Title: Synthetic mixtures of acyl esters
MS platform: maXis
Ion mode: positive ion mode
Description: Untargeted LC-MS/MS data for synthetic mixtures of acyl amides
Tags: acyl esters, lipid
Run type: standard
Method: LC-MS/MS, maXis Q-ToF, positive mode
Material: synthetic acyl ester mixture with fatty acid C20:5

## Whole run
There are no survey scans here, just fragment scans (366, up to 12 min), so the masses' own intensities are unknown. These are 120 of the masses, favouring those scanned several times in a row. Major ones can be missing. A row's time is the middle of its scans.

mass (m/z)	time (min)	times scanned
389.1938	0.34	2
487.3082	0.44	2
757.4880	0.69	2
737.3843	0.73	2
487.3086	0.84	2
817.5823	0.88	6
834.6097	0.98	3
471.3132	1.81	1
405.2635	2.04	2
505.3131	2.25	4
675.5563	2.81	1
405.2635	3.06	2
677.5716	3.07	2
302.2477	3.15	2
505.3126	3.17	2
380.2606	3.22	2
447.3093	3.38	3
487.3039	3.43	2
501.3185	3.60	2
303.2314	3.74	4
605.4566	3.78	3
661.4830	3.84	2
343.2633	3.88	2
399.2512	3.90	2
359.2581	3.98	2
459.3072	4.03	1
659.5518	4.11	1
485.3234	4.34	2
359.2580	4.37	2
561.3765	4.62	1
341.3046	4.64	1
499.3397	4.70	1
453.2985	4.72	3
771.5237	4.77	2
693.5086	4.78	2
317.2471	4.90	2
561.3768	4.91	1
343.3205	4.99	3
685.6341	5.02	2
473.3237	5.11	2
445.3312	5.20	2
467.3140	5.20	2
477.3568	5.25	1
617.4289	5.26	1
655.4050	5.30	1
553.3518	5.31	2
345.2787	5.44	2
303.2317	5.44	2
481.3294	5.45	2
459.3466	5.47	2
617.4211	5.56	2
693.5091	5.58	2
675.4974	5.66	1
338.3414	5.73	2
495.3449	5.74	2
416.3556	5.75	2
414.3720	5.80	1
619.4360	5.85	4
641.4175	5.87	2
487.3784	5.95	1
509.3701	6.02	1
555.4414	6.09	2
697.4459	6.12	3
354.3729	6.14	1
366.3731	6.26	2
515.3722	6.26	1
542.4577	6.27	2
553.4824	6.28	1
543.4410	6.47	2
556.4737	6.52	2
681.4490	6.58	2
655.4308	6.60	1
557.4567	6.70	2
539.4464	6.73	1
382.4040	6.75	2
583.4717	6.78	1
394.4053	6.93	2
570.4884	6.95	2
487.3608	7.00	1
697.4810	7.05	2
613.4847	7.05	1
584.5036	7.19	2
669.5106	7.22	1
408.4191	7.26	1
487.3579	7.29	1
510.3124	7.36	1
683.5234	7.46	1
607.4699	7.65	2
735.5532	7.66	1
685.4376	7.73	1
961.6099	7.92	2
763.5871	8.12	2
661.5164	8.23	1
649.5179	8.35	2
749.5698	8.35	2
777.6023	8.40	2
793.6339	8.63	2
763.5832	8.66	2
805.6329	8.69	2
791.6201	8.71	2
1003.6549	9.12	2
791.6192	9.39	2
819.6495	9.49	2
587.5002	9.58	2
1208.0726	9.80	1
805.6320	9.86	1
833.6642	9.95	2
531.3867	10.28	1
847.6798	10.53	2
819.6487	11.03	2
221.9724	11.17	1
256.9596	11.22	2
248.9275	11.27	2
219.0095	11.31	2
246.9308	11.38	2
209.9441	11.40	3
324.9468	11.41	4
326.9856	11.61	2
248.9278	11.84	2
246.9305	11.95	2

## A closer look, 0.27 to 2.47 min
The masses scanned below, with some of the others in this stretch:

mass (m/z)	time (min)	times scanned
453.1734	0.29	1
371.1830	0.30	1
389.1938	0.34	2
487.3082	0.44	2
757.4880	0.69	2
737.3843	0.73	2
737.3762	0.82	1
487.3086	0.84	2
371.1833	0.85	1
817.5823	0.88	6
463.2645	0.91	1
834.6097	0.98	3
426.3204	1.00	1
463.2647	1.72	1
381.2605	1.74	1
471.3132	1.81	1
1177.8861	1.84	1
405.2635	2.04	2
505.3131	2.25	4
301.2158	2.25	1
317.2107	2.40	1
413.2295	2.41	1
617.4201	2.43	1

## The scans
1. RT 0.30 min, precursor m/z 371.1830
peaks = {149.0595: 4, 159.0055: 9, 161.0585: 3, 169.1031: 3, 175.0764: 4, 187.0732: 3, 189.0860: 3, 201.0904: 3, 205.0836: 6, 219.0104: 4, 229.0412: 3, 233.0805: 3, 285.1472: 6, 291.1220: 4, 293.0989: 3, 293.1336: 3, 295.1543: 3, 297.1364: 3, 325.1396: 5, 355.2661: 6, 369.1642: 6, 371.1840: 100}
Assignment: Tentative composition C20H28NaO5+.
Annotated peaks:
  149.0595 C9H9O2+
  159.0055 C7H4NaO3+
  161.0585 C10H9O2+
  187.0732 C10H12NaO2+ loss of C10H16O3
  201.0904 C13H13O2+ loss of C7H15NaO3
  205.0836 C10H14NaO3+ loss of C10H14O2
  233.0805 C13H13O4+ loss of C7H15NaO
  285.1472 C18H21O3+
  291.1220 C16H19O5+ loss of C4H9Na
  295.1543 C16H23O5+ loss of C4H5Na
  325.1396 C18H22NaO4+ loss of C2H6O
  371.1840 precursor

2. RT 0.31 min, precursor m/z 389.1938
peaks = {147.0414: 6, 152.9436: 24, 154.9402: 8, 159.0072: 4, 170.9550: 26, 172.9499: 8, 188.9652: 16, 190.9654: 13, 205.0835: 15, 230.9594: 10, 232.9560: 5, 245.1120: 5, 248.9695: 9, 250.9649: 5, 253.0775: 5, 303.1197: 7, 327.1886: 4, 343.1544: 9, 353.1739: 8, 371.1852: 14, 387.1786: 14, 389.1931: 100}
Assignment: Tentative composition C20H30NaO6+.

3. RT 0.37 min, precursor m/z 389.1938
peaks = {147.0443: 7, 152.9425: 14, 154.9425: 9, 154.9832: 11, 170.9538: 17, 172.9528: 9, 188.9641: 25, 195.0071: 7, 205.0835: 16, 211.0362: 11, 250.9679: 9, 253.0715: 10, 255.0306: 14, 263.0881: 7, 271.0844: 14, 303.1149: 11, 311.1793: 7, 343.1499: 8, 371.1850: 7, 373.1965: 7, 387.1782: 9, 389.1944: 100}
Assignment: Tentative composition C20H30NaO6+.

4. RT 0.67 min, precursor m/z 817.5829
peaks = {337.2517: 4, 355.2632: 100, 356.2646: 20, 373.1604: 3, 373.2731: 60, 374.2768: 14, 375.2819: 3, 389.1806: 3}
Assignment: The ion is C48H81O10+.
Annotated peaks:
  337.2517 C24H33O+
  355.2632 C24H35O2+
  373.2731 C24H37O3+

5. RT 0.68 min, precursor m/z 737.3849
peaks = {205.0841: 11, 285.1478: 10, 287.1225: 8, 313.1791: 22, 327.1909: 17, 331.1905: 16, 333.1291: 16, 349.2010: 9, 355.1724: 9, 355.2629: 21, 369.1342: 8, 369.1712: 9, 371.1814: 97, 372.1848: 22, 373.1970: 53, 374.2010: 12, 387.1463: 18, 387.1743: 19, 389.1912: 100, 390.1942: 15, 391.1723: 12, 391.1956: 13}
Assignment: Ranked ion formulas (unconfirmed): C37H57N2O13+ 0.10.

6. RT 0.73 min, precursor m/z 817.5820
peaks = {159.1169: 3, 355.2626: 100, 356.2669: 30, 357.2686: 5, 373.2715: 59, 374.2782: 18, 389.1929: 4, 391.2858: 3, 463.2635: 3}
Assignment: The ion is C48H81O10+.
Annotated peaks:
  355.2626 C24H35O2+
  373.2715 C24H37O3+

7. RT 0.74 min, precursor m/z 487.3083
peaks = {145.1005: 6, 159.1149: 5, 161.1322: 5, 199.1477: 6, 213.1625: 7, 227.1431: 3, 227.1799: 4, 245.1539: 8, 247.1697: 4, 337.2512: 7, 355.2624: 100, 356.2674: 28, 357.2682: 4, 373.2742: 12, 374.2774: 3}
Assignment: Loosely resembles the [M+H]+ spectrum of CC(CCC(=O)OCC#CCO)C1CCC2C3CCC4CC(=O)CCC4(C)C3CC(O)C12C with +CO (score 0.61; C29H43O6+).

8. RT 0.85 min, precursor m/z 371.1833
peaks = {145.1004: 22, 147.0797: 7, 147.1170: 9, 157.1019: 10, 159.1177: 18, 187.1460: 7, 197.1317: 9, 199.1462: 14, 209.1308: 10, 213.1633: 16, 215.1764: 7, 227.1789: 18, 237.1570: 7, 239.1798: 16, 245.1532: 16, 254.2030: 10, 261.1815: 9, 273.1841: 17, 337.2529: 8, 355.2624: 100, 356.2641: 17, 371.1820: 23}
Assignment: Tentative composition C20H28NaO5+.

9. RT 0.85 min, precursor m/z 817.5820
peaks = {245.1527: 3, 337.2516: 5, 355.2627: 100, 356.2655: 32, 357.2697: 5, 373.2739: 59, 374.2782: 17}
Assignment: The ion is C48H81O10+.
Annotated peaks:
  337.2516 C24H33O+
  355.2627 C24H35O2+
  373.2739 C24H37O3+

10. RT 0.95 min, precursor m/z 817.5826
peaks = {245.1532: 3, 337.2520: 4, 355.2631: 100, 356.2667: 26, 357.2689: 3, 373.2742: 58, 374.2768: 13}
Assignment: The ion is C48H81O10+. Likely class: Steroids and steroid derivatives.
Annotated peaks:
  337.2520 C24H33O+
  355.2631 C24H35O2+
  373.2742 C24H37O3+

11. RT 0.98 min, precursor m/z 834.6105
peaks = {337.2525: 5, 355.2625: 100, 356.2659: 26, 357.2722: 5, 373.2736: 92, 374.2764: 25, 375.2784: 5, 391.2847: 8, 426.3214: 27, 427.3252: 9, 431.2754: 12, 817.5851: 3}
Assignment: The ion is C48H84NO10+. Likely class: Steroids and steroid derivatives.
Annotated peaks:
  337.2525 C24H33O+
  355.2625 C24H35O2+
  373.2736 C24H37O3+
  391.2847 C24H39O4+
  426.3214 C24H44NO5+

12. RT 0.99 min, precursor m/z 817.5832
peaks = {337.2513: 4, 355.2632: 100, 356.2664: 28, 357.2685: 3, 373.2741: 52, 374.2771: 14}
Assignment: The ion is C48H81O10+. Likely class: Steroids and steroid derivatives.
Annotated peaks:
  337.2513 C24H33O+
  355.2632 C24H35O2+
  373.2741 C24H37O3+

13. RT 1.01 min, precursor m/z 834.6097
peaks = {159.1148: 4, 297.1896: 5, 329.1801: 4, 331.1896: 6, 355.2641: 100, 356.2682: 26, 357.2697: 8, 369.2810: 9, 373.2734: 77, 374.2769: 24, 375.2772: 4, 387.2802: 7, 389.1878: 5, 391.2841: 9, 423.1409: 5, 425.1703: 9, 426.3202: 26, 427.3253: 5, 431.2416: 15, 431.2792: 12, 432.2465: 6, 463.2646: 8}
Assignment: The ion is C48H84NO10+. Likely class: Steroids and steroid derivatives.
Annotated peaks:
  297.1896 C13H29O7+
  329.1801 C13H29O9+
  331.1896 C20H27O4+
  355.2641 C24H35O2+
  373.2734 C24H37O3+
  389.1878 C29H25O+
  391.2841 C24H39O4+
  426.3202 C24H44NO5+
  431.2416 C25H35O6+
  431.2792 C26H39O5+

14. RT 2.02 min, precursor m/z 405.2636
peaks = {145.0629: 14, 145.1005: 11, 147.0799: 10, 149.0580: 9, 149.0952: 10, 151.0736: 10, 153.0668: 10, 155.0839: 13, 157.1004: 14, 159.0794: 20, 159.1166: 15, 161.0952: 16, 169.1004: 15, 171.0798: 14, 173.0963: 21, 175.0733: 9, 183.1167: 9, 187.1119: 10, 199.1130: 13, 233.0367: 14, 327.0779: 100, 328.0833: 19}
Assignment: The ion is C24H37O5+. Some main peaks are unassigned, so the spectrum may be mixed.

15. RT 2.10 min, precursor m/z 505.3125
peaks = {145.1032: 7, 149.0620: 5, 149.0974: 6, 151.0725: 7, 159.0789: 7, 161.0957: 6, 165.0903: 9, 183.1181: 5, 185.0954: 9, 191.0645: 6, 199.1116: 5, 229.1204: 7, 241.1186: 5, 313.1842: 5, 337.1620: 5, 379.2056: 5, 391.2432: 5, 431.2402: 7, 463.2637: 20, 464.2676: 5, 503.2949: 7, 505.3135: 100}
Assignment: Neutral losses: C3H6 to 463.2637.

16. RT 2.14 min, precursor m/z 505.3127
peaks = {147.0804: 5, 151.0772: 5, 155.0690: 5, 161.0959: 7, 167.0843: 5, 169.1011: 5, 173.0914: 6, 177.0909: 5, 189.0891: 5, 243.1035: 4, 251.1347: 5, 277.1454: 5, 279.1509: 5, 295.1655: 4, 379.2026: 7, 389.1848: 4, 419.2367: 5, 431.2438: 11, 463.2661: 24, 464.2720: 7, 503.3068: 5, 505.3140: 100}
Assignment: Neutral losses: C3H6 to 463.2661. Fragments with one fitting formula: 173.0914 C7H13N2O3+.

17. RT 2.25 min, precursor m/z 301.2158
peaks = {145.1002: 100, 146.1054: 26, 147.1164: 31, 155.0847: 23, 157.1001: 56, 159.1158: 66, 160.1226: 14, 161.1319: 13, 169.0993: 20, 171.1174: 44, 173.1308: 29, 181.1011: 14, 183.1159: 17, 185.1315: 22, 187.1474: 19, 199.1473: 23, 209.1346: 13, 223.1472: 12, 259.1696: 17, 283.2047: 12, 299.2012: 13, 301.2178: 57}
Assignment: Neutral losses: H2O to 283.2047. Ranked ion formulas (unconfirmed): C20H29O2+ 0.88. Under C20H29O2+: peaks explained: 283.2047 C20H27O+, 259.1696 C17H23O2+, 223.1472 C17H19+, 199.1473 C15H19+, 187.1474 C14H19+, 185.1315 C14H17+, 183.1159 C14H15+, 171.1174 C13H15+, 161.1319 C12H17+, 159.1158 C12H15+, 155.0847 C12H11+, 147.1164 C11H15+.

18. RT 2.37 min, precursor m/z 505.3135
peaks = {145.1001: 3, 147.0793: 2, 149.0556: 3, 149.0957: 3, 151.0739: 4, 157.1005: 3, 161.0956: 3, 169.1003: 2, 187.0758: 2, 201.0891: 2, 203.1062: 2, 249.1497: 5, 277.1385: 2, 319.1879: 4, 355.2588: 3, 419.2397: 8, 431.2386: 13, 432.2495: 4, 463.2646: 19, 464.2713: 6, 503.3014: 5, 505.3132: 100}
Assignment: Neutral losses: C3H6 to 463.2646. Fragments with one fitting formula: 149.0957 C10H13O+.

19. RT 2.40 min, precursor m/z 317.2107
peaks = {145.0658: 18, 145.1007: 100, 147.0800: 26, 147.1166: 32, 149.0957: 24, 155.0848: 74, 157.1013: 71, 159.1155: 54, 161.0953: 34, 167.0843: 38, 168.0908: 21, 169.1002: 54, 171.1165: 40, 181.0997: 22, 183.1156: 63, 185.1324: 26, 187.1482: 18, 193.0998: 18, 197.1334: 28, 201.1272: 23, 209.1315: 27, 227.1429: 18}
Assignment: C20H29O3+; most likely C20H28O3 as [M+H]+. No structure assigned.
Annotated peaks:
  147.0800 C10H11O+ loss of C10H18O2
  147.1166 C11H15+ loss of C9H14O3
  149.0957 C10H13O+ loss of C10H16O2
  155.0848 C12H11+ loss of C8H18O3
  161.0953 C11H13O+ loss of C9H16O2
  167.0843 C13H11+
  171.1165 C13H15+ loss of C7H14O3
  183.1156 C14H15+ loss of C6H14O3
  185.1324 C14H17+ loss of C6H12O3
  187.1482 C14H19+ loss of C6H10O3
  201.1272 C14H17O+ loss of C6H12O2
  227.1429 C16H19O+ loss of C4H10O2

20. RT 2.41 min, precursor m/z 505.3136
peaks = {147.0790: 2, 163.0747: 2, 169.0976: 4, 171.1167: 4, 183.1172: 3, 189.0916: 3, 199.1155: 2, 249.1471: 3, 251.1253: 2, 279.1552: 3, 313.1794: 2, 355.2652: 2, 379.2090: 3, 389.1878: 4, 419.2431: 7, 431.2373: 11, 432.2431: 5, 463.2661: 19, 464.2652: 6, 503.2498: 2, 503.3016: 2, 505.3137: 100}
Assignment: Neutral losses: C3H6 to 463.2661. Fragments with one fitting formula: 171.1167 C13H15+.

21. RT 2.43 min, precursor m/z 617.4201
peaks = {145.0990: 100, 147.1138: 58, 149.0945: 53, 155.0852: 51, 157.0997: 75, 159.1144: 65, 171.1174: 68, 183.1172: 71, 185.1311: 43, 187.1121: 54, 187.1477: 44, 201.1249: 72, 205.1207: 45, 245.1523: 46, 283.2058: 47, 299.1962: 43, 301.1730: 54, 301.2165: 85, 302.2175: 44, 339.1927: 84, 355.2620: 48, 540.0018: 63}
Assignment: Tentative composition C40H57O5+.

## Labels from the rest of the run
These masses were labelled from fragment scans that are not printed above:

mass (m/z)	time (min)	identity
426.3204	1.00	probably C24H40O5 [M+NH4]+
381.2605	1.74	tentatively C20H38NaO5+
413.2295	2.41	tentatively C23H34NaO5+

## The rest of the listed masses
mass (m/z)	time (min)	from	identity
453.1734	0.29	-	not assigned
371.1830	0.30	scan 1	tentatively C20H28NaO5+
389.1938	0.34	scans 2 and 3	tentatively C20H30NaO6+
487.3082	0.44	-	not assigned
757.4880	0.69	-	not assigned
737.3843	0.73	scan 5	not assigned
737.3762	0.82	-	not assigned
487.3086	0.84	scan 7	not assigned
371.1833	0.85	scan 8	tentatively C20H28NaO5+
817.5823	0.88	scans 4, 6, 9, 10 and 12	C48H81O10+
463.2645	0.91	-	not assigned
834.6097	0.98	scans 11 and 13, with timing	probably [2M+NH4]+ of the molecule that gives 426.3204 (C24H40O5)
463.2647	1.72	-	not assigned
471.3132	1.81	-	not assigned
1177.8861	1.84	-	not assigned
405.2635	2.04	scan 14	probably C24H37O5+ (the spectrum may be mixed)
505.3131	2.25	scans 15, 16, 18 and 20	not assigned
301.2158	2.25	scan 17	not assigned
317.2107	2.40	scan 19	probably C20H28O3 [M+H]+
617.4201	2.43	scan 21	tentatively C40H57O5+

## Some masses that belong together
- At 1.00 min, 2 masses probably come from one molecule, C24H40O5: 426.3204 [M+NH4]+ and 834.6097 [2M+NH4]+.